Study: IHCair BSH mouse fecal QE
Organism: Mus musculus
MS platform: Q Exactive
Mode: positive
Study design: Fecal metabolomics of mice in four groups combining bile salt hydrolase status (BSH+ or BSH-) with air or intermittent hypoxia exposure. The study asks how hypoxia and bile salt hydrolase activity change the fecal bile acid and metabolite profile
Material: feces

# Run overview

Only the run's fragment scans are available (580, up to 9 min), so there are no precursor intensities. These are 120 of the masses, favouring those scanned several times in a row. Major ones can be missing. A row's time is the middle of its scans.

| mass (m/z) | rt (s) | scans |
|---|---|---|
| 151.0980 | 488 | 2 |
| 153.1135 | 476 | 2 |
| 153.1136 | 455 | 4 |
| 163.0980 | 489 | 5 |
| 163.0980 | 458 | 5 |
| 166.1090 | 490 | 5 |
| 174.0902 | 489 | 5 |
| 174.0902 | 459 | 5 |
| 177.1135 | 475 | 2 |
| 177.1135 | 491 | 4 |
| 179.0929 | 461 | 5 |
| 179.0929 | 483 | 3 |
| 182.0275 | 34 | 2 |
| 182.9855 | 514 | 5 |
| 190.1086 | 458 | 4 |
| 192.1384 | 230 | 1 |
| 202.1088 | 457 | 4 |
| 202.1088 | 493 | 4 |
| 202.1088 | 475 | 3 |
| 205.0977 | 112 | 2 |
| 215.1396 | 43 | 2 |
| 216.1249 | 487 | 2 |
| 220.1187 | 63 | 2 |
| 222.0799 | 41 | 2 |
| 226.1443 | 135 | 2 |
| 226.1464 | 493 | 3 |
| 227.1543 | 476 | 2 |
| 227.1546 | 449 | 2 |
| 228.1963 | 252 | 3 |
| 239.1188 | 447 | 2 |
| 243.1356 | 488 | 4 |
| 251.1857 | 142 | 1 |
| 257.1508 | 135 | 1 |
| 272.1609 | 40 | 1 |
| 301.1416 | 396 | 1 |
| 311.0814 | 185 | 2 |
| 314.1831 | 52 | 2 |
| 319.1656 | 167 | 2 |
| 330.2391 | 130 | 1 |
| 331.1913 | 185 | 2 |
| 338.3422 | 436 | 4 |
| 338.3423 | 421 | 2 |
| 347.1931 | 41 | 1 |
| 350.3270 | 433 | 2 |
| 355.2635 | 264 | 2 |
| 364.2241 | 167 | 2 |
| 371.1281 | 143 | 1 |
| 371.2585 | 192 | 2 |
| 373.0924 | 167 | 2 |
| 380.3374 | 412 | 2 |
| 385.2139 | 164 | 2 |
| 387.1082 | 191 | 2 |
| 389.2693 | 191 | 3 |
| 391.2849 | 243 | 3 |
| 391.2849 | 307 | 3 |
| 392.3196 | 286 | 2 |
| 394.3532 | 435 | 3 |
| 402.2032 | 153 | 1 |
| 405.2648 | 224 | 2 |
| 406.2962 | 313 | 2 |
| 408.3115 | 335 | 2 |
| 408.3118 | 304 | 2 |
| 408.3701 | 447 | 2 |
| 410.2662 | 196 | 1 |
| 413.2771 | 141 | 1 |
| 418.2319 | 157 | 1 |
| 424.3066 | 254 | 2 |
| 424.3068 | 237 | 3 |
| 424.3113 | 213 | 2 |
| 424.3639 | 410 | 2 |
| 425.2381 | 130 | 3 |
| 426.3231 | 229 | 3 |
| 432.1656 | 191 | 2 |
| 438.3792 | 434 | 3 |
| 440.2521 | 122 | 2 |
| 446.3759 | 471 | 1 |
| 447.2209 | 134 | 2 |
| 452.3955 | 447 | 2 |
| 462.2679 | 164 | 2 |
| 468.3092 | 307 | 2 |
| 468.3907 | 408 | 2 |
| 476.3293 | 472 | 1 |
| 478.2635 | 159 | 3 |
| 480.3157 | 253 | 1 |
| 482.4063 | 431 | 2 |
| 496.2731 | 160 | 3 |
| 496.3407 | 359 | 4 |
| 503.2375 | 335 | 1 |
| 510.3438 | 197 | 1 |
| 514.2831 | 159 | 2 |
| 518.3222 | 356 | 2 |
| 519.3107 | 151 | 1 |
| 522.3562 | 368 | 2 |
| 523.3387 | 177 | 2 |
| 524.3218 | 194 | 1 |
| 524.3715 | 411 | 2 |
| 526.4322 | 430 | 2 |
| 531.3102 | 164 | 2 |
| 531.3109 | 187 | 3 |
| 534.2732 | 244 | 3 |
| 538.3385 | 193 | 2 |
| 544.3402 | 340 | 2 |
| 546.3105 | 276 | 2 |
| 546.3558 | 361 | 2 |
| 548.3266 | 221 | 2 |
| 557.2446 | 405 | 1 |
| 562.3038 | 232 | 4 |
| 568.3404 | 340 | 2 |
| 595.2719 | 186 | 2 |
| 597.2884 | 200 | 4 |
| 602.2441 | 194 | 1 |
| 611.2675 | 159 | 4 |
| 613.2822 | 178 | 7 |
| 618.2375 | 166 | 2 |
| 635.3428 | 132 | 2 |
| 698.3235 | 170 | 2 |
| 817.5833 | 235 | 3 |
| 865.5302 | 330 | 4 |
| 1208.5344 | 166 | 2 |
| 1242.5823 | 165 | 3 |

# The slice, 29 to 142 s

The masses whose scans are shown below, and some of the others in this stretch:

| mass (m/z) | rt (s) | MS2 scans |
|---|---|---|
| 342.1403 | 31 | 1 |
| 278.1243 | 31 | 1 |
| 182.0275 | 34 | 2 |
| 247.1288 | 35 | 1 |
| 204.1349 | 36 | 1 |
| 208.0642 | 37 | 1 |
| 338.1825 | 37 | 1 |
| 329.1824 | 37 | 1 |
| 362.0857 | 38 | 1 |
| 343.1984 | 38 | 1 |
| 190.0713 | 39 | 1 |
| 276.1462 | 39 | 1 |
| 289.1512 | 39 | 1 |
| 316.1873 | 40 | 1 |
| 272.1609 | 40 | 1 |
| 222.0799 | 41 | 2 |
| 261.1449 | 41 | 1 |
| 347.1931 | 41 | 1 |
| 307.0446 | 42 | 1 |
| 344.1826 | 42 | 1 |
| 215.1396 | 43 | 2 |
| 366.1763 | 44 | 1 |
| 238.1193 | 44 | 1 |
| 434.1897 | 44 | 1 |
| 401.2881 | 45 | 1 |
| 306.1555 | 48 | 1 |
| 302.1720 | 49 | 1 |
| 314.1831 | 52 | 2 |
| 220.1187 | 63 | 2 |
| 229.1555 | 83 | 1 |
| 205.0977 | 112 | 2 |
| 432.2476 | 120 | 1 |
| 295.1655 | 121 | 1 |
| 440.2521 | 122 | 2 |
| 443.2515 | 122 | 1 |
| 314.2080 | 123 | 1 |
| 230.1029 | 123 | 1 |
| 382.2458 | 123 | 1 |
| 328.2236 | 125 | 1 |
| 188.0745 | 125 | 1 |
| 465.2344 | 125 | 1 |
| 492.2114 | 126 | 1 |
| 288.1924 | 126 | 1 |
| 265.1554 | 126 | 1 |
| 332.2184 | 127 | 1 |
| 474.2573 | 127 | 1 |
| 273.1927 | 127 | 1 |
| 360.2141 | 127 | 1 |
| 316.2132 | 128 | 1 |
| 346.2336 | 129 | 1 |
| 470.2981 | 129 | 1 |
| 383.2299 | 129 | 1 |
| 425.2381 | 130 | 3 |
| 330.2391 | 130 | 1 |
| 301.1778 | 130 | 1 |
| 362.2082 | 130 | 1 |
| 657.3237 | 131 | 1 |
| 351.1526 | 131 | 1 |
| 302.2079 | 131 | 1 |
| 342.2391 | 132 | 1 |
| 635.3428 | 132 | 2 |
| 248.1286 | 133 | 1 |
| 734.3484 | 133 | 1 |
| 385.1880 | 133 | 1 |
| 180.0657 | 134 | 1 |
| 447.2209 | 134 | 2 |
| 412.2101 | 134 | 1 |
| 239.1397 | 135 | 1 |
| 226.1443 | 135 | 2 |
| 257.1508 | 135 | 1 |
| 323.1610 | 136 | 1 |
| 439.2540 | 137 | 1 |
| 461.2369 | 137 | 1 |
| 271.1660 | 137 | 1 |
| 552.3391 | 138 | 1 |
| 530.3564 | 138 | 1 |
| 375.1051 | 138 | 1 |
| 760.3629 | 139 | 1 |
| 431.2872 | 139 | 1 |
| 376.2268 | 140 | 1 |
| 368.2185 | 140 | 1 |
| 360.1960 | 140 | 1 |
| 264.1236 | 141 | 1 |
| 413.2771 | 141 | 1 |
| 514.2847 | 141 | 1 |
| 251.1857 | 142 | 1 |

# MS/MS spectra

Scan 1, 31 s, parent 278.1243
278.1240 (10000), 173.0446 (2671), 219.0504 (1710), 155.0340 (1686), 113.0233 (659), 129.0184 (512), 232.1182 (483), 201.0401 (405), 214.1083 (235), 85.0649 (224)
[M]+ of C11H20NO7; best candidate, uncertain: C[N+](C)(C)CCOC(=O)CC(O)(CC(=O)O)C(=O)O. Confidence 0.58.
Annotated peaks: 85.0649: C5H9O+ | 113.0233: C5H5O3+ | 129.0184: C5H5O4+ | 173.0446: C7H9O5+ | 201.0401: C8H9O6+ | 214.1083: C10H16NO4+ (loss of CH2O2 + H2O) | 219.0504: C8H11O7+ (loss of C3H9N) | 232.1182: C10H18NO5+ (loss of CH2O2) | 278.1240: precursor
Ranked candidates for C11H20NO7 [M]+: C[N+](C)(C)CCOC(=O)CC(O)(CC(=O)O)C(=O)O 0.58 | C[N+](C)(C)CCOC(=O)C(O)(CC(=O)O)CC(=O)O 0.12 | C[N+](C)(C)CCOC(=O)CC(C(=O)O)C(O)C(=O)O 0.06 | none of these 0.24

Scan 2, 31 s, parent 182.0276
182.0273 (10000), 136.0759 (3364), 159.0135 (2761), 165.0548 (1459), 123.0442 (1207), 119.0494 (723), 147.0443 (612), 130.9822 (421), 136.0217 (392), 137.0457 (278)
Tentative composition C8H8NO2S+. This spectrum alone may not be enough to confirm it.

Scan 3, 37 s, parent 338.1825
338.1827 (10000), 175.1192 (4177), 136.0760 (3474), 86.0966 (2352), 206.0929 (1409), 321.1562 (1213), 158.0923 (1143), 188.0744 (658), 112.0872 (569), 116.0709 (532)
Likely Kyotorphin, N=C(N)NCCCC(NC(=O)C(N)Cc1ccc(O)cc1)C(=O)O or a close isomer (C15H23N5O4, [M+H]+). Confidence 0.72.
Annotated peaks: 86.0966: C5H12N+ | 112.0872: C5H10N3+ | 116.0709: C5H10NO2+ | 136.0760: C8H10NO+ | 158.0923: C6H12N3O2+ | 175.1192: C6H15N4O2+ | 206.0929: C10H12N3O2+ | 321.1562: C15H21N4O4+ (loss of NH3) | 338.1827: precursor

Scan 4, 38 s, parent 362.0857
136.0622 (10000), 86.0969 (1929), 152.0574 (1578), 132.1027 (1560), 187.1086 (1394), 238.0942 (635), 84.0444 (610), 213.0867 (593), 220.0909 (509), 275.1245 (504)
Ion C11H17N5O7P+, likely [M+H]+ of C11H16N5O7P; structure open. Confidence 0.75.
Annotated peaks: 84.0444: C4H6NO+ | 86.0969: C5H12N+ | 132.1027: C6H14NO2+ | 136.0622: C5H6N5+ | 152.0574: C5H6N5O+ | 187.1086: C8H15N2O3+ | 213.0867: C9H13N2O4+ | 238.0942: C9H12N5O3+

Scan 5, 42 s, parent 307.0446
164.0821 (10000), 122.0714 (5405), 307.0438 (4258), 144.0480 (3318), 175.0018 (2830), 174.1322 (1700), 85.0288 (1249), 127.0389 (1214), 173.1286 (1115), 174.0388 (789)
[M+K]+ of C10H12N4O5; best candidate, uncertain: Inosine, O=c1nc[nH]c2c1ncn2C1OC(CO)C(O)C1O. Another ion of the same compound would help confirm this. Confidence 0.57.
Annotated peaks: 85.0288: C4H5O2+ | 122.0714: C6H8N3+ | 164.0821: C8H10N3O+ | 175.0018: C5H4KN4O+ | 307.0438: precursor

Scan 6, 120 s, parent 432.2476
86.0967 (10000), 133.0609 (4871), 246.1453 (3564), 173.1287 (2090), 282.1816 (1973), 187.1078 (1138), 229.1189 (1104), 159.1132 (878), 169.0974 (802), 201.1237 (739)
Tentative composition C18H34N5O7+. This spectrum alone may not be enough to confirm it. Confidence 0.50.
Annotated peaks: 86.0967: C5H12N+ | 133.0609: C4H9N2O3+ | 159.1132: C7H15N2O2+ | 169.0974: C8H13N2O2+ | 173.1287: C8H17N2O2+ | 187.1078: C8H15N2O3+ | 201.1237: C9H17N2O3+ | 229.1189: C10H17N2O4+ | 246.1453: C10H20N3O4+ | 282.1816: C14H24N3O3+

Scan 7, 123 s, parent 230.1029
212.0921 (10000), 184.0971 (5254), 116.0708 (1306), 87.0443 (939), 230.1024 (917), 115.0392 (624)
[M+H]+ of C10H15NO5, probably 1-(4-carboxybutanoyl)pyrrolidine-2-carboxylic acid, O=C(O)CCCC(=O)N1CCCC1C(=O)O. Confidence 0.72. Likely class: Carboxylic acids and derivatives.
Annotated peaks: 87.0443: C4H7O2+ from *CCCC(=O)O | 115.0392: C5H7O3+ from *C(=O)CCCC(=O)O | 116.0708: C5H10NO2+ from *N1CCCC1C(=O)O | 184.0971: C9H14NO3+ (loss of CH2O2) | 212.0921: C10H14NO4+ (loss of H2O) | 230.1024: precursor
Ranked candidates for C10H15NO5 [M+H]+: 1-(4-carboxybutanoyl)pyrrolidine-2-carboxylic acid, O=C(O)CCCC(=O)N1CCCC1C(=O)O 0.72 | 1-[(3R)-3-carboxybutanoyl]pyrrolidine-2-carboxylic acid, CC(CC(=O)N1CCCC1C(=O)O)C(=O)O 0.03 | none of these 0.25

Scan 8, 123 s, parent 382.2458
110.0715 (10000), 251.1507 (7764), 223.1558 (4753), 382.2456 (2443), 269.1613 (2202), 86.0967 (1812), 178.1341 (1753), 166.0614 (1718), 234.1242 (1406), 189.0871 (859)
Ion C18H32N5O4+, likely [M+H]+ of C18H31N5O4; structure open. Confidence 0.97. Likely class: Polypeptides.
Annotated peaks: 86.0967: C5H12N+ | 110.0715: C5H8N3+ | 166.0614: C7H8N3O2+ | 178.1341: C10H16N3+ | 189.0871: C7H13N2O4+ | 223.1558: C11H19N4O+ | 234.1242: C12H16N3O2+ | 251.1507: C12H19N4O2+ | 269.1613: C12H21N4O3+ | 382.2456: precursor
Ranked candidates for C18H31N5O4 [M+H]+: CC(C)CC(N)C(=O)NC(Cc1cnc[nH]1)C(=O)NC(CC(C)C)C(=O)O 0.15 | CCC(C)C(NC(=O)C(Cc1cnc[nH]1)NC(=O)C(N)CC(C)C)C(=O)O 0.09 | CCC(C)C(N)C(=O)NC(Cc1cnc[nH]1)C(=O)NC(CC(C)C)C(=O)O 0.05 | CCC(C)C(N)C(=O)NC(Cc1cnc[nH]1)C(=O)NC(C(=O)O)C(C)CC 0.04 | none of these 0.67

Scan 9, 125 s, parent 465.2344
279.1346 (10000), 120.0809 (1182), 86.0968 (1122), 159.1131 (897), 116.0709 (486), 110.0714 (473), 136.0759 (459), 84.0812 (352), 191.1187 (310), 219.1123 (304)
Ion C22H33N4O7+, likely [M+H]+ of C22H32N4O7; structure open. Confidence 0.89. Likely class: Polypeptides. This scan alone may not settle the call.
Annotated peaks: 86.0968: C5H12N+ | 110.0714: C5H8N3+ | 116.0709: C5H10NO2+ | 120.0809: C8H10N+ | 136.0759: C8H10NO+ | 159.1131: C7H15N2O2+ | 279.1346: C14H19N2O4+

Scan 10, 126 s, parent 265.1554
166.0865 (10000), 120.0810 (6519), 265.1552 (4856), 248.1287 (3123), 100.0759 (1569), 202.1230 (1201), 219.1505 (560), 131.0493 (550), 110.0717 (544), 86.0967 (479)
[M+H]+ of C14H20N2O3; best candidate, uncertain: 2-(5-aminopentanoylamino)-3-phenylpropanoic acid, NCCCCC(=O)NC(Cc1ccccc1)C(=O)O. Confidence 0.58.
Annotated peaks: 86.0967: C5H12N+ | 100.0759: C5H10NO+ | 120.0810: C8H10N+ | 131.0493: C9H7O+ | 166.0865: C9H12NO2+ (loss of C5H9NO) | 202.1230: C13H16NO+ (loss of CH5NO2) | 219.1505: C13H19N2O+ (loss of CH2O2) | 248.1287: C14H18NO3+ (loss of NH3) | 265.1552: precursor
Ranked candidates for C14H20N2O3 [M+H]+: 2-(5-aminopentanoylamino)-3-phenylpropanoic acid, NCCCCC(=O)NC(Cc1ccccc1)C(=O)O 0.58 | none of these 0.42

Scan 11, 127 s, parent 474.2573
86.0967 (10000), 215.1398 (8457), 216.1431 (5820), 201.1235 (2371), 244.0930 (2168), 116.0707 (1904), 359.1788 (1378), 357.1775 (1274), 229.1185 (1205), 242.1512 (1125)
Tentative composition C20H36N5O8+. Confidence 0.69.
Annotated peaks: 86.0967: C5H12N+ | 116.0707: C5H10NO2+ | 201.1235: C9H17N2O3+ | 215.1398: C10H19N2O3+ | 229.1185: C10H17N2O4+ | 242.1512: C11H20N3O3+ | 244.0930: C9H14N3O5+ | 357.1775: C15H25N4O6+ | 359.1788: C14H25N5O6+•
Ranked candidates for C20H35N5O8 [M+H]+: CC(C)CC(NC(=O)C(CCC(=O)O)NC(=O)C(N)CC(N)=O)C(=O)NC(C(=O)O)C(C)C (in silico) 0.07 | CCC(C)C(NC(=O)C(CCC(=O)O)NC(=O)C(N)CC(N)=O)C(=O)NC(C(=O)O)C(C)C (in silico) 0.03 | none of these 0.90

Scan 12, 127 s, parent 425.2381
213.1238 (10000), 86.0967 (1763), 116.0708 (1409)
Tentative composition C20H33N4O6+. Confidence 0.80. Likely class: Polypeptides.
Annotated peaks: 86.0967: C5H12N+ | 116.0708: C5H10NO2+ | 213.1238: C10H17N2O3+

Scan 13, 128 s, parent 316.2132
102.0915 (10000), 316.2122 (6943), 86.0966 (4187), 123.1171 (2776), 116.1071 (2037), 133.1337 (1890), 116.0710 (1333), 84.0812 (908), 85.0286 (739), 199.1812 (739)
Ion C16H30NO5+, likely [M+H]+ of C16H29NO5; structure open. This scan alone may not settle the call. Confidence 0.80.
Annotated peaks: 84.0812: C5H10N+ | 85.0286: C4H5O2+ | 86.0966: C5H12N+ | 102.0915: C5H12NO+ | 116.0710: C5H10NO2+ | 116.1071: C6H14NO+ | 123.1171: C9H15+ | 316.2122: precursor
Ranked candidates for C16H29NO5 [M+H]+: COC(=O)CCC(=O)OCCN1C(C)(C)CC(O)CC1(C)C 0.09 | CC1(C)CC(OC(=O)CCCC(=O)O)CC(C)(C)N1CCO (in silico) 0.03 | none of these 0.88

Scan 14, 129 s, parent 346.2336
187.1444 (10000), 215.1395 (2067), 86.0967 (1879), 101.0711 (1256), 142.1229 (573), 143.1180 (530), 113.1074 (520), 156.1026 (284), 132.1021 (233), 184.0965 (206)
Tentatively Thr-Ile-Leu, CCC(C)C(NC(=O)C(N)C(C)O)C(=O)NC(CC(C)C)C(=O)O or a related isomer (C16H31N3O5, [M+H]+). Confidence 0.51. Likely class: Polypeptides.
Annotated peaks: 86.0967: C5H12N+ | 101.0711: C4H9N2O+ | 113.1074: C6H13N2+ | 142.1229: C8H16NO+ | 143.1180: C7H15N2O+ | 187.1444: C9H19N2O2+ | 215.1395: C10H19N2O3+
Ranked candidates for C16H31N3O5 [M+H]+: Thr-Ile-Leu, CCC(C)C(NC(=O)C(N)C(C)O)C(=O)NC(CC(C)C)C(=O)O 0.09 | Thr-Ile-Ile, CCC(C)C(NC(=O)C(NC(=O)C(N)C(C)O)C(C)CC)C(=O)O 0.05 | Thr-Leu-Leu, CC(C)CC(NC(=O)C(CC(C)C)NC(=O)C(N)C(C)O)C(=O)O 0.05 | Thr-Leu-Ile, CCC(C)C(NC(=O)C(CC(C)C)NC(=O)C(N)C(C)O)C(=O)O 0.04 | none of these 0.77

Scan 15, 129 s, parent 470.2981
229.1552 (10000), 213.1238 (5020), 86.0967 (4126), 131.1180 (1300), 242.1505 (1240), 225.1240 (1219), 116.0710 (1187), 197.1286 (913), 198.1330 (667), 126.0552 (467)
Tentative composition C22H40N5O6+. Confidence 0.81.
Annotated peaks: 86.0967: C5H12N+ | 116.0710: C5H10NO2+ | 126.0552: C6H8NO2+ | 131.1180: C6H15N2O+ | 197.1286: C10H17N2O2+ | 213.1238: C10H17N2O3+ | 225.1240: C11H17N2O3+ | 229.1552: C11H21N2O3+ | 242.1505: C11H20N3O3+

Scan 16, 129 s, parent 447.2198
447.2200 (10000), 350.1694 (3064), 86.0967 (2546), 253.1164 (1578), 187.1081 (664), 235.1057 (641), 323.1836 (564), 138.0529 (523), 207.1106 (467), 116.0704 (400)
Ion C20H32N4NaO6+, likely [M+Na]+ of C20H32N4O6; structure open. This scan alone may not settle the call. Confidence 0.80.
Annotated peaks: 86.0967: C5H12N+ | 116.0704: C5H10NO2+ | 138.0529: C5H9NNaO2+ | 187.1081: C8H15N2O3+ | 207.1106: C9H16N2NaO2+ | 235.1057: C10H16N2NaO3+ | 253.1164: C10H18N2NaO4+ | 350.1694: C15H25N3NaO5+ (loss of C5H7NO) | 447.2200: precursor

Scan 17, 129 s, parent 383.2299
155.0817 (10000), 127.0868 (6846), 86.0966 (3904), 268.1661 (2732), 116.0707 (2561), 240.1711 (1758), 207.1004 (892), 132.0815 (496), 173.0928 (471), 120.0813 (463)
Ion C18H31N4O5+, likely [M+H]+ of C18H30N4O5; structure open. Confidence 0.96.
Annotated peaks: 86.0966: C5H12N+ | 116.0707: C5H10NO2+ | 120.0813: C8H10N+ | 127.0868: C6H11N2O+ | 132.0815: C9H10N+ | 155.0817: C7H11N2O2+ | 173.0928: C7H13N2O3+ | 240.1711: C12H22N3O2+ | 268.1661: C13H22N3O3+
Ranked candidates for C18H30N4O5 [M+H]+: CCC(C)C(NC(=O)C1CCCN1C(=O)CN)C(=O)N1CCCC1C(=O)O 0.18 | CC(C)CC(NC(=O)C1CCCN1C(=O)CN)C(=O)N1CCCC1C(=O)O (in silico) 0.08 | none of these 0.74

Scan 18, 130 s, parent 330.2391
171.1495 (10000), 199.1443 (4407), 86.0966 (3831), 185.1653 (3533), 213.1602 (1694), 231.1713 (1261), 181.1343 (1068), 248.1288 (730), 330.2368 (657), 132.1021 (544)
Ion C16H32N3O4+, likely [M+H]+ of C16H31N3O4; structure open. Confidence 0.98.
Annotated peaks: 86.0966: C5H12N+ | 132.1021: C6H14NO2+ | 171.1495: C9H19N2O+ | 181.1343: C10H17N2O+ | 185.1653: C10H21N2O+ | 199.1443: C10H19N2O2+ | 213.1602: C11H21N2O2+ | 231.1713: C11H23N2O3+ (loss of C5H9NO) | 330.2368: precursor
Ranked candidates for C16H31N3O4 [M+H]+: Val-Val-Ile, CCC(C)C(NC(=O)C(NC(=O)C(N)C(C)C)C(C)C)C(=O)O 0.25 | Val-Val-Leu, CC(C)CC(NC(=O)C(NC(=O)C(N)C(C)C)C(C)C)C(=O)O 0.16 | none of these 0.59

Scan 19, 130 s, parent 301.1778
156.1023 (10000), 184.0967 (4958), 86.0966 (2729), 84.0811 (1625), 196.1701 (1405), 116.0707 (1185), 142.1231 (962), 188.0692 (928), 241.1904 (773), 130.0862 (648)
Small ions: 156.1023 C8H14NO2+, 142.1231 C8H16NO+, 116.0707 C5H10NO2+, 86.0966 C5H12N+, 84.0811 C5H10N+. No confident formula. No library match.

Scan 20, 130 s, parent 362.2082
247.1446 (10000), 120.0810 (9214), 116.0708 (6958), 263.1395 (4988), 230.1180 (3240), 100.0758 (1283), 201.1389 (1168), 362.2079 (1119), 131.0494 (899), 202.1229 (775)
Tentatively Val-Phe-Pro, CC(C)C(N)C(=O)NC(Cc1ccccc1)C(=O)N1CCCC1C(=O)O or a related isomer (C19H27N3O4, [M+H]+). Confidence 0.52.
Annotated peaks: 100.0758: C5H10NO+ | 116.0708: C5H10NO2+ | 120.0810: C8H10N+ | 131.0494: C9H7O+ | 201.1389: C13H17N2+ | 202.1229: C13H16NO+ | 230.1180: C14H16NO2+ | 247.1446: C14H19N2O2+ | 263.1395: C14H19N2O3+ (loss of C5H9NO) | 362.2079: precursor

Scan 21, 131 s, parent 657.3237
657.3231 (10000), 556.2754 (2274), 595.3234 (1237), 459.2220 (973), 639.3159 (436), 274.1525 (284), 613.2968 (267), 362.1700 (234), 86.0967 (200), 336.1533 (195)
Ion C30H46N6NaO9+, likely [M+Na]+ of C30H46N6O9; structure open. Confidence 0.99. Likely class: Polypeptides.
Annotated peaks: 86.0967: C5H12N+ | 595.3234: C29H44N6NaO6+ (loss of CH2O3) | 657.3231: precursor
Ranked candidates for C30H46N6O9 [M+Na]+: CC(C)CC(NC(=O)C1CCCN1C(=O)C1CCC(=O)N1)C(=O)N1CCCC1C(=O)N1CCCC1C(=O)NC(C(=O)O)C(C)O (in silico) 0.13 | CCC(C)C(NC(=O)C1CCCN1C(=O)C1CCC(=O)N1)C(=O)N1CCCC1C(=O)N1CCCC1C(=O)NC(C(=O)O)C(C)O (in silico) 0.07 | none of these 0.80

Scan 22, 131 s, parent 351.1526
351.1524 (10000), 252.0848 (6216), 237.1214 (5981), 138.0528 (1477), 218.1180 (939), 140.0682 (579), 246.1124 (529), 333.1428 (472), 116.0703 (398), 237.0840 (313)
Ion C15H24N2NaO6+, likely [M+Na]+ of C15H24N2O6; structure open. Confidence 0.98. Likely class: Carboxylic acids and derivatives.
Annotated peaks: 116.0703: C5H10NO2+ | 138.0528: C5H9NNaO2+ | 140.0682: C5H11NNaO2+ | 218.1180: C13H16NO2+ | 237.0840: C9H14N2NaO4+ | 237.1214: C10H18N2NaO3+ | 246.1124: C14H16NO3+ | 252.0848: C10H15NNaO5+ (loss of C5H9NO) | 333.1428: C15H22N2NaO5+ (loss of H2O) | 351.1524: precursor

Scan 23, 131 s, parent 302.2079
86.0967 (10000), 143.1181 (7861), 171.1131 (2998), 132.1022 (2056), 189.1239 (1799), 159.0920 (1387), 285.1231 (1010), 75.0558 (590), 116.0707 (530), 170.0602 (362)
Ion C14H28N3O4+, likely [M+H]+ of C14H27N3O4; structure open. Confidence 0.99.
Annotated peaks: 75.0558: C2H7N2O+ | 86.0967: C5H12N+ | 116.0707: C5H10NO2+ | 132.1022: C6H14NO2+ | 143.1181: C7H15N2O+ | 159.0920: C10H11N2+ | 171.1131: C8H15N2O2+ | 189.1239: C8H17N2O3+
Ranked candidates for C14H27N3O4 [M+H]+: CC(C)CC(N)C(=O)NCC(=O)NC(CC(C)C)C(=O)O 0.13 | Leu-Gly-Ile, CCC(C)C(NC(=O)CNC(=O)C(N)CC(C)C)C(=O)O 0.08 | Ile-Gly-Leu, CCC(C)C(N)C(=O)NCC(=O)NC(CC(C)C)C(=O)O 0.07 | Ile-Gly-Ile, CCC(C)C(N)C(=O)NCC(=O)NC(C(=O)O)C(C)CC 0.05 | none of these 0.67

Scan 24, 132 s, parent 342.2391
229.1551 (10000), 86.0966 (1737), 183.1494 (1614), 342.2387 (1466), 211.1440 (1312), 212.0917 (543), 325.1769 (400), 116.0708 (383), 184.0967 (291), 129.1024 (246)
Tentative: diprotin A (C17H31N3O4, [M+H]+), CCC(C)C(N)C(=O)N1CCCC1C(=O)NC(C(=O)O)C(C)CC, or a close isomer.
Annotated peaks: 86.0966: C5H12N+ | 183.1494: C10H19N2O+ | 211.1440: C11H19N2O2+ | 229.1551: C11H21N2O3+ | 342.2387: precursor

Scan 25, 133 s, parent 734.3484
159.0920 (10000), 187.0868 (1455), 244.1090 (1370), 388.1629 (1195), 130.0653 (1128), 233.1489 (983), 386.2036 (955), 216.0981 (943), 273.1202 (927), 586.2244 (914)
Ion C32H48N9O11+, likely [M+H]+ of C32H47N9O11; structure open. Confidence 0.98.
Annotated peaks: 130.0653: C9H8N+ | 159.0920: C10H11N2+ | 187.0868: C11H11N2O+ | 216.0981: C8H14N3O4+ | 244.1090: C13H14N3O2+

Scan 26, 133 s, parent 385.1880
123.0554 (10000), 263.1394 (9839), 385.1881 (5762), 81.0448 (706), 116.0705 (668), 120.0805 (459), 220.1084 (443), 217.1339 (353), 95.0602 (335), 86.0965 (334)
Ion C20H25N4O4+, likely [M+H]+ of C20H24N4O4; structure open. Confidence 0.98.
Annotated peaks: 81.0448: C4H5N2+ | 116.0705: C5H10NO2+ | 120.0805: C8H10N+ | 123.0554: C6H7N2O+ | 220.1084: C11H14N3O2+ | 263.1394: C14H19N2O3+ | 385.1881: precursor
Ranked candidates for C20H24N4O4 [M+H]+: O=C(O)C(Cc1ccccc1)NC(=O)C1CCCN1C(=O)CCc1cnc[nH]1 (in silico) 0.16 | none of these 0.84

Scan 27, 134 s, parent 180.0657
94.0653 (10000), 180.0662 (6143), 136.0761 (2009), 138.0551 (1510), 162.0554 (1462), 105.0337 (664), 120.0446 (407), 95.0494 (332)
Putatively 4-Acetamidobenzoic acid (C9H9NO3, [M+H]+): CC(=O)Nc1ccc(C(=O)O)cc1.
Annotated peaks: 94.0653: C6H8N+ (loss of C3H2O3) | 120.0446: C7H6NO+ (loss of C2H4O2) | 136.0761: C8H10NO+ (loss of CO2) | 138.0551: C7H8NO2+ (loss of C2H2O) | 162.0554: C9H8NO2+ (loss of H2O) | 180.0662: precursor

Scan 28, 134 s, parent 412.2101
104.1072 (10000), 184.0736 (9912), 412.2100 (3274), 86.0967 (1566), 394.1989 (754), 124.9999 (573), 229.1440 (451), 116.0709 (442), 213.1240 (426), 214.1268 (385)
A weak lead: LPC 9:1;O, C17H34NO8P, [M+H]+. Confidence 0.74.
Annotated peaks: 86.0967: C5H12N+ | 104.1072: C5H14NO+ | 116.0709: C5H10NO2+ | 124.9999: C2H6O4P+ | 184.0736: C5H15NO4P+ | 229.1440: C12H21O4+ | 394.1989: C17H33NO7P+ (loss of H2O) | 412.2100: precursor

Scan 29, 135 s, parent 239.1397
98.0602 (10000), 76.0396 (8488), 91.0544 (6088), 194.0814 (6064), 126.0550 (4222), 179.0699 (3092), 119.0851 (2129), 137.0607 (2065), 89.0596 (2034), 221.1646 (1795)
Composition C12H19N2O3+; not identified further. Another ion of the same compound would help confirm this. Confidence 0.94.
Annotated peaks: 76.0396: C2H6NO2+ | 91.0544: C7H7+ | 98.0602: C5H8NO+ | 119.0851: C9H11+ | 126.0550: C6H8NO2+ | 137.0607: C8H9O2+ | 179.0699: C10H11O3+ (loss of C2H8N2) | 194.0814: C10H12NO3+ (loss of C2H7N)

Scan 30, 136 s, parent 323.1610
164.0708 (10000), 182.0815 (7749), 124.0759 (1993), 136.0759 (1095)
Tentative composition C16H23N2O5+. Confidence 0.51.
Annotated peaks: 124.0759: C7H10NO+ | 136.0759: C8H10NO+ | 164.0708: C9H10NO2+ | 182.0815: C9H12NO3+

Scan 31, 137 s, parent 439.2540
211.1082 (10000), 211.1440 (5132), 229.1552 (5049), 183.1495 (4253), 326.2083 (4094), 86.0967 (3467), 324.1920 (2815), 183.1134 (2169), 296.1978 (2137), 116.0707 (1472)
Tentative composition C21H35N4O6+. Another ion of the same compound would help confirm this. Confidence 0.67.
Annotated peaks: 86.0967: C5H12N+ | 116.0707: C5H10NO2+ | 183.1134: C9H15N2O2+ | 183.1495: C10H19N2O+ | 211.1082: C10H15N2O3+ | 211.1440: C11H19N2O2+ | 229.1552: C11H21N2O3+ | 296.1978: C15H26N3O3+ | 324.1920: C16H26N3O4+ | 326.2083: C16H28N3O4+

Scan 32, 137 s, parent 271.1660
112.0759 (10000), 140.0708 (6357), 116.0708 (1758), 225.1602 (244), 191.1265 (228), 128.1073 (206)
Ion C13H23N2O4+, likely [M+H]+ of C13H22N2O4; structure open. Confidence 0.95. Likely class: Carboxylic acids and derivatives.
Annotated peaks: 112.0759: C6H10NO+ | 116.0708: C5H10NO2+ | 140.0708: C7H10NO2+

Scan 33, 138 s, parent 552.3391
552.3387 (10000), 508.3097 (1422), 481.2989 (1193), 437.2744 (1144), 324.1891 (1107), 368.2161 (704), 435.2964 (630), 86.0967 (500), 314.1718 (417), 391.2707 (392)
Ion C25H47N5NaO7+, likely [M+Na]+ of C25H47N5O7; structure open. Confidence 0.90. Likely class: Carboxylic acids and derivatives. Another ion of the same compound would help confirm this.
Annotated peaks: 86.0967: C5H12N+ | 437.2744: C20H38N4NaO5+ | 481.2989: C22H42N4NaO6+ (loss of C3H5NO) | 508.3097: C23H43N5NaO6+ (loss of C2H4O) | 552.3387: precursor

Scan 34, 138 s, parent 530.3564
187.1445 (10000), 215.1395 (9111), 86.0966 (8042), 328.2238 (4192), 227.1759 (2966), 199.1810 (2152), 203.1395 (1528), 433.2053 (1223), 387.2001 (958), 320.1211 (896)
Elutes with scan 33, and together they fit one molecule, C25H47N5O7, as [M+Na]+ there and [M+H]+ here. That would make the ion C25H48N5O7+.
Annotated peaks: 86.0966: C5H12N+ | 187.1445: C9H19N2O2+ | 199.1810: C11H23N2O+ | 203.1395: C9H19N2O3+ | 215.1395: C10H19N2O3+ | 227.1759: C12H23N2O2+ | 320.1211: C10H18N5O7+ | 328.2238: C16H30N3O4+

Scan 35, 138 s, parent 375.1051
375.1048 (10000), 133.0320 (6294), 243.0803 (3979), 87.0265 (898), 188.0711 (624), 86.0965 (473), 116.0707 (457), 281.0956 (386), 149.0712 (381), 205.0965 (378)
Candidate ion formulas, none certain: C15H23N2O5S2+, score 0.56. Top candidate: [M+H]+ of C15H22N2O5S2. Under C15H23N2O5S2+: assigned product ions: 281.0956 C13H17N2O3S+, 243.0803 C10H15N2O3S+, 205.0965 C11H13N2O2+, 188.0711 C11H10NO2+, 149.0712 C8H9N2O+, 133.0320 C5H9O2S+, 116.0707 C5H10NO2+, 87.0265 C4H7S+, 86.0965 C5H12N+. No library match.

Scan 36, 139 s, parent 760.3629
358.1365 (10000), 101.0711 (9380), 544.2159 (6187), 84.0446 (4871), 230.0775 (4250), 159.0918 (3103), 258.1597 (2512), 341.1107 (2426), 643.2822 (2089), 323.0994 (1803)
Ion C34H50N9O11+, likely [M+H]+ of C34H49N9O11; structure open. Confidence 0.94. Likely class: Polypeptides.
Annotated peaks: 84.0446: C4H6NO+ | 101.0711: C4H9N2O+ | 159.0918: C10H11N2+ | 230.0775: C8H12N3O5+ | 258.1597: C15H20N3O+ | 643.2822: C29H39N8O9+
Ranked candidates for C34H49N9O11 [M+H]+: CC(C)C(NC(=O)C(NC(=O)C(Cc1c[nH]c2ccccc12)NC(=O)C(CCC(N)=O)NC(=O)C(CC(=O)O)NC(=O)C(N)CC(N)=O)C(C)C)C(=O)O (in silico) 0.20 | none of these 0.80

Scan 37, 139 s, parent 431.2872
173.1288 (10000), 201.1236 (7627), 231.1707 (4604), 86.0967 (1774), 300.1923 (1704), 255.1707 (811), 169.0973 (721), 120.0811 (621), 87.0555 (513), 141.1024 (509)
Ion C20H39N4O6+, likely [M+H]+ of C20H38N4O6; structure open. Confidence 0.97.
Annotated peaks: 86.0967: C5H12N+ | 87.0555: C3H7N2O+ | 120.0811: C8H10N+ | 141.1024: C7H13N2O+ | 169.0973: C8H13N2O2+ | 173.1288: C8H17N2O2+ | 201.1236: C9H17N2O3+ | 231.1707: C11H23N2O3+ | 255.1707: C13H23N2O3+ | 300.1923: C14H26N3O4+
Ranked candidates for C20H38N4O6 [M+H]+: CC(C)CC(NC(=O)C(NC(=O)C(NC(=O)C(N)C(C)O)C(C)C)C(C)C)C(=O)O (in silico) 0.08 | CCC(C)C(NC(=O)C(NC(=O)C(NC(=O)C(N)C(C)O)C(C)C)C(C)C)C(=O)O (in silico) 0.06 | none of these 0.86

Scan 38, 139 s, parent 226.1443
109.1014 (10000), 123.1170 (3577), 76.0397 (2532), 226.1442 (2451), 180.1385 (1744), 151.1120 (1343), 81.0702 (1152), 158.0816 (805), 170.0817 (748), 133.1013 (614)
Ion C12H20NO3+, likely [M+H]+ of C12H19NO3; structure open. Confidence 0.75.
Annotated peaks: 76.0397: C2H6NO2+ | 81.0702: C6H9+ | 109.1014: C8H13+ | 123.1170: C9H15+ | 133.1013: C10H13+ (loss of C2H7NO3) | 151.1120: C10H15O+ (loss of C2H5NO2) | 158.0816: C7H12NO3+ (loss of C5H8) | 170.0817: C8H12NO3+ (loss of C4H8) | 180.1385: C11H18NO+ (loss of CH2O2) | 226.1442: precursor

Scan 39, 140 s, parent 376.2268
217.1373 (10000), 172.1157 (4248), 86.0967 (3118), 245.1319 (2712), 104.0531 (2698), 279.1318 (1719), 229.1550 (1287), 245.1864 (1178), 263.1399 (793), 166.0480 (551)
Ion C17H34N3O4S+, likely [M+H]+ of C17H33N3O4S; structure open. This scan alone may not settle the call. Confidence 0.87.
Annotated peaks: 86.0967: C5H12N+ | 104.0531: C4H10NS+ | 172.1157: C9H18NS+ | 217.1373: C10H21N2OS+ | 229.1550: C11H21N2O3+ | 245.1319: C11H21N2O2S+ | 245.1864: C12H25N2O3+

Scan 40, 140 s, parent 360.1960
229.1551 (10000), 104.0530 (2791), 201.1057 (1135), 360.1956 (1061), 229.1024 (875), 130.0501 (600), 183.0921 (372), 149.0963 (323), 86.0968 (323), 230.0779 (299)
Tentatively Met-Pro-Ile, CCC(C)C(NC(=O)C1CCCN1C(=O)C(N)CCSC)C(=O)O or a related isomer (C16H29N3O4S, [M+H]+). Confidence 0.52.
Annotated peaks: 104.0530: C4H10NS+ | 130.0501: C5H8NO3+ | 201.1057: C9H17N2OS+ | 229.1551: C11H21N2O3+ | 360.1956: precursor
Ranked candidates for C16H29N3O4S [M+H]+: Met-Pro-Ile, CCC(C)C(NC(=O)C1CCCN1C(=O)C(N)CCSC)C(=O)O 0.22 | Met-Pro-Leu, CSCCC(N)C(=O)N1CCCC1C(=O)NC(CC(C)C)C(=O)O 0.17 | none of these 0.61

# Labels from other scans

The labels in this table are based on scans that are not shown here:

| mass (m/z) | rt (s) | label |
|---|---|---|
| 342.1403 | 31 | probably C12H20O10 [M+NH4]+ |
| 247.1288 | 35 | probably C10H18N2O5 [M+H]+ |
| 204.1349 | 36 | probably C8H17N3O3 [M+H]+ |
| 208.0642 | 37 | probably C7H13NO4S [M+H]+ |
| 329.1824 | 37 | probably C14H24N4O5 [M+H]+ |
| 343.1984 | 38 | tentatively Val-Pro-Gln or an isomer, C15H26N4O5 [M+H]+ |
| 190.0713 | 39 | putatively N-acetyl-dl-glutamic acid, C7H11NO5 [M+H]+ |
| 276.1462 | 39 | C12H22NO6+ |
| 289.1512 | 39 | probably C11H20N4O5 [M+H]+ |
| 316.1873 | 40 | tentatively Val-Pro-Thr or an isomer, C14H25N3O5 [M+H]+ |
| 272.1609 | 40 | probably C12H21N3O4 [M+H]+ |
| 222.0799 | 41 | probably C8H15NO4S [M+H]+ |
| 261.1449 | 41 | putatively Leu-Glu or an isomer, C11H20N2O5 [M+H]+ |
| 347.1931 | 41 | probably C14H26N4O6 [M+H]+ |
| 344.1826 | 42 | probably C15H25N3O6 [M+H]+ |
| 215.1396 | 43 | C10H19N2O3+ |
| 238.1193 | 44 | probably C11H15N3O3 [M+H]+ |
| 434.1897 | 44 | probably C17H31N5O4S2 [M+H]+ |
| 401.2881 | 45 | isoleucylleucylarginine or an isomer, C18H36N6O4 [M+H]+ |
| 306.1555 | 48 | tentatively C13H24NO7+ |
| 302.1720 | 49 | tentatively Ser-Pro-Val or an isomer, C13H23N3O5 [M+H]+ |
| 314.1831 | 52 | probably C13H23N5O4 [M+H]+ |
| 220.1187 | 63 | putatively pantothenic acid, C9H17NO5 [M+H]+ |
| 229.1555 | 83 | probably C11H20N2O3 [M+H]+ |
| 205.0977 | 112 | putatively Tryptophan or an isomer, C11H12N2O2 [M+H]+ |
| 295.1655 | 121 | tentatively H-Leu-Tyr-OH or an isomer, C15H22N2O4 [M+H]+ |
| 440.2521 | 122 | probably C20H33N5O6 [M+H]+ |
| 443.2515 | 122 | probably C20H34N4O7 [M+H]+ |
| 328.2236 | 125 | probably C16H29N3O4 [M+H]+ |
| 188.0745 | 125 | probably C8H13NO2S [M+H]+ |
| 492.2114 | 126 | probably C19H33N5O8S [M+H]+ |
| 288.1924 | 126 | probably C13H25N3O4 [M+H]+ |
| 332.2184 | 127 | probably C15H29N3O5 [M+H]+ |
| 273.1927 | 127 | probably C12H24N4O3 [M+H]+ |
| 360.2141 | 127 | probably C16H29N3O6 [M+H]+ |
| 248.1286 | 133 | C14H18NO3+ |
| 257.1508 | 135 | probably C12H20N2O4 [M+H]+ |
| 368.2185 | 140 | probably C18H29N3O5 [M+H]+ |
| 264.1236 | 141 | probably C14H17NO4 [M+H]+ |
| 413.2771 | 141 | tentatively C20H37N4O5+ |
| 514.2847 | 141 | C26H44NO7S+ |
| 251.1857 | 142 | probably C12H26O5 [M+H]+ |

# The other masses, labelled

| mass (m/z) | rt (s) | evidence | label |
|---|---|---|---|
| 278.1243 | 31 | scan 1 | tentatively C[N+](C)(C)CCOC(=O)CC(O)(CC(=O)O)C(=O)O, C11H20NO7 [M]+ |
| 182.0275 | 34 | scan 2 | tentatively C8H8NO2S+ |
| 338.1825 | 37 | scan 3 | likely Kyotorphin or an isomer, C15H23N5O4 [M+H]+ |
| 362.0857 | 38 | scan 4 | probably C11H16N5O7P [M+H]+ |
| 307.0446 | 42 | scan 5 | tentatively Inosine, C10H12N4O5 [M+K]+ |
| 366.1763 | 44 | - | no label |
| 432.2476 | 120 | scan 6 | tentatively C18H34N5O7+ |
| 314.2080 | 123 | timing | probably [M+H-H2O]+ of the molecule that gives 332.2184 (C15H29N3O5) |
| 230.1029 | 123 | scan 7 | likely 1-(4-carboxybutanoyl)pyrrolidine-2-carboxylic acid, C10H15NO5 [M+H]+ |
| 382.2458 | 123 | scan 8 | probably C18H31N5O4 [M+H]+ |
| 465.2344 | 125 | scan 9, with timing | probably C22H32N4O7 [M+H]+, though it may just be [M+Na]+ of the molecule that gives 443.2515 (C20H34N4O7) |
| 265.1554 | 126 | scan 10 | tentatively 2-(5-aminopentanoylamino)-3-phenylpropanoic acid, C14H20N2O3 [M+H]+ |
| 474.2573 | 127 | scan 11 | tentatively C20H36N5O8+ |
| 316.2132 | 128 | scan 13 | probably C16H29NO5 [M+H]+ |
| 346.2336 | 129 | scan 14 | tentatively Thr-Ile-Leu or an isomer, C16H31N3O5 [M+H]+ |
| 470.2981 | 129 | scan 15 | tentatively C22H40N5O6+ |
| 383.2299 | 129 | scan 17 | probably C18H30N4O5 [M+H]+ |
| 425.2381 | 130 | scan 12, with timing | probably [M+H]+ of the molecule that gives 447.2209 (C20H32N4O6) |
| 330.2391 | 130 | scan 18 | probably C16H31N3O4 [M+H]+ |
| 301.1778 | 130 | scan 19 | no label |
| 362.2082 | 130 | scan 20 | tentatively Val-Phe-Pro or an isomer, C19H27N3O4 [M+H]+ |
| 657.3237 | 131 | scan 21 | probably C30H46N6O9 [M+Na]+ |
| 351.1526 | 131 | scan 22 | probably C15H24N2O6 [M+Na]+ |
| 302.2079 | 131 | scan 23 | probably C14H27N3O4 [M+H]+ |
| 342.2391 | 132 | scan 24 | tentatively diprotin A or an isomer, C17H31N3O4 [M+H]+ |
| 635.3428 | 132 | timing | probably [M+H]+ of the molecule that gives 657.3237 (C30H46N6O9) |
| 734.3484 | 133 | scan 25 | probably C32H47N9O11 [M+H]+ |
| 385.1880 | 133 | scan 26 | probably C20H24N4O4 [M+H]+ |
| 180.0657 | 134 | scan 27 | putatively 4-Acetamidobenzoic acid, C9H9NO3 [M+H]+ |
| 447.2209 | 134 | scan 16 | probably C20H32N4O6 [M+Na]+ |
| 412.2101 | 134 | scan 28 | tentatively LPC 9:1;O, C17H34NO8P [M+H]+ |
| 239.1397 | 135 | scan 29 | probably C12H19N2O3+ |
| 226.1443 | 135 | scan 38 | probably C12H19NO3 [M+H]+ |
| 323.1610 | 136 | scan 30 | tentatively C16H23N2O5+ |
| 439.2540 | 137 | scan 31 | tentatively C21H35N4O6+ |
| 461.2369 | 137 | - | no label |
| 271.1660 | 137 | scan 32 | probably C13H22N2O4 [M+H]+ |
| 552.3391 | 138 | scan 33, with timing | probably [M+Na]+ of the molecule that gives 530.3564 (C25H47N5O7) |
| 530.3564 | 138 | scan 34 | probably C25H47N5O7 [M+H]+ |
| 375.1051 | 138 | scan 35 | no label |
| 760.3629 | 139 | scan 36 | probably C34H49N9O11 [M+H]+ |
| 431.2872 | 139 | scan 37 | probably C20H38N4O6 [M+H]+ |
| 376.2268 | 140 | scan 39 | probably C17H33N3O4S [M+H]+ |
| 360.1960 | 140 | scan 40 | tentatively Met-Pro-Ile or an isomer, C16H29N3O4S [M+H]+ |

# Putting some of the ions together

- At 127 s, 2 masses probably come from one molecule, C15H29N3O5: 332.2184 [M+H]+ and 314.2080 [M+H-H2O]+.
- At 131 s, 2 masses probably come from one molecule, C30H46N6O9: 657.3237 [M+Na]+ and 635.3428 [M+H]+.
- At 134 s, 2 masses probably come from one molecule, C20H32N4O6: 447.2209 [M+Na]+ and 425.2381 [M+H]+.
- At 138 s, 2 masses probably come from one molecule, C25H47N5O7: 530.3564 [M+H]+ and 552.3391 [M+Na]+.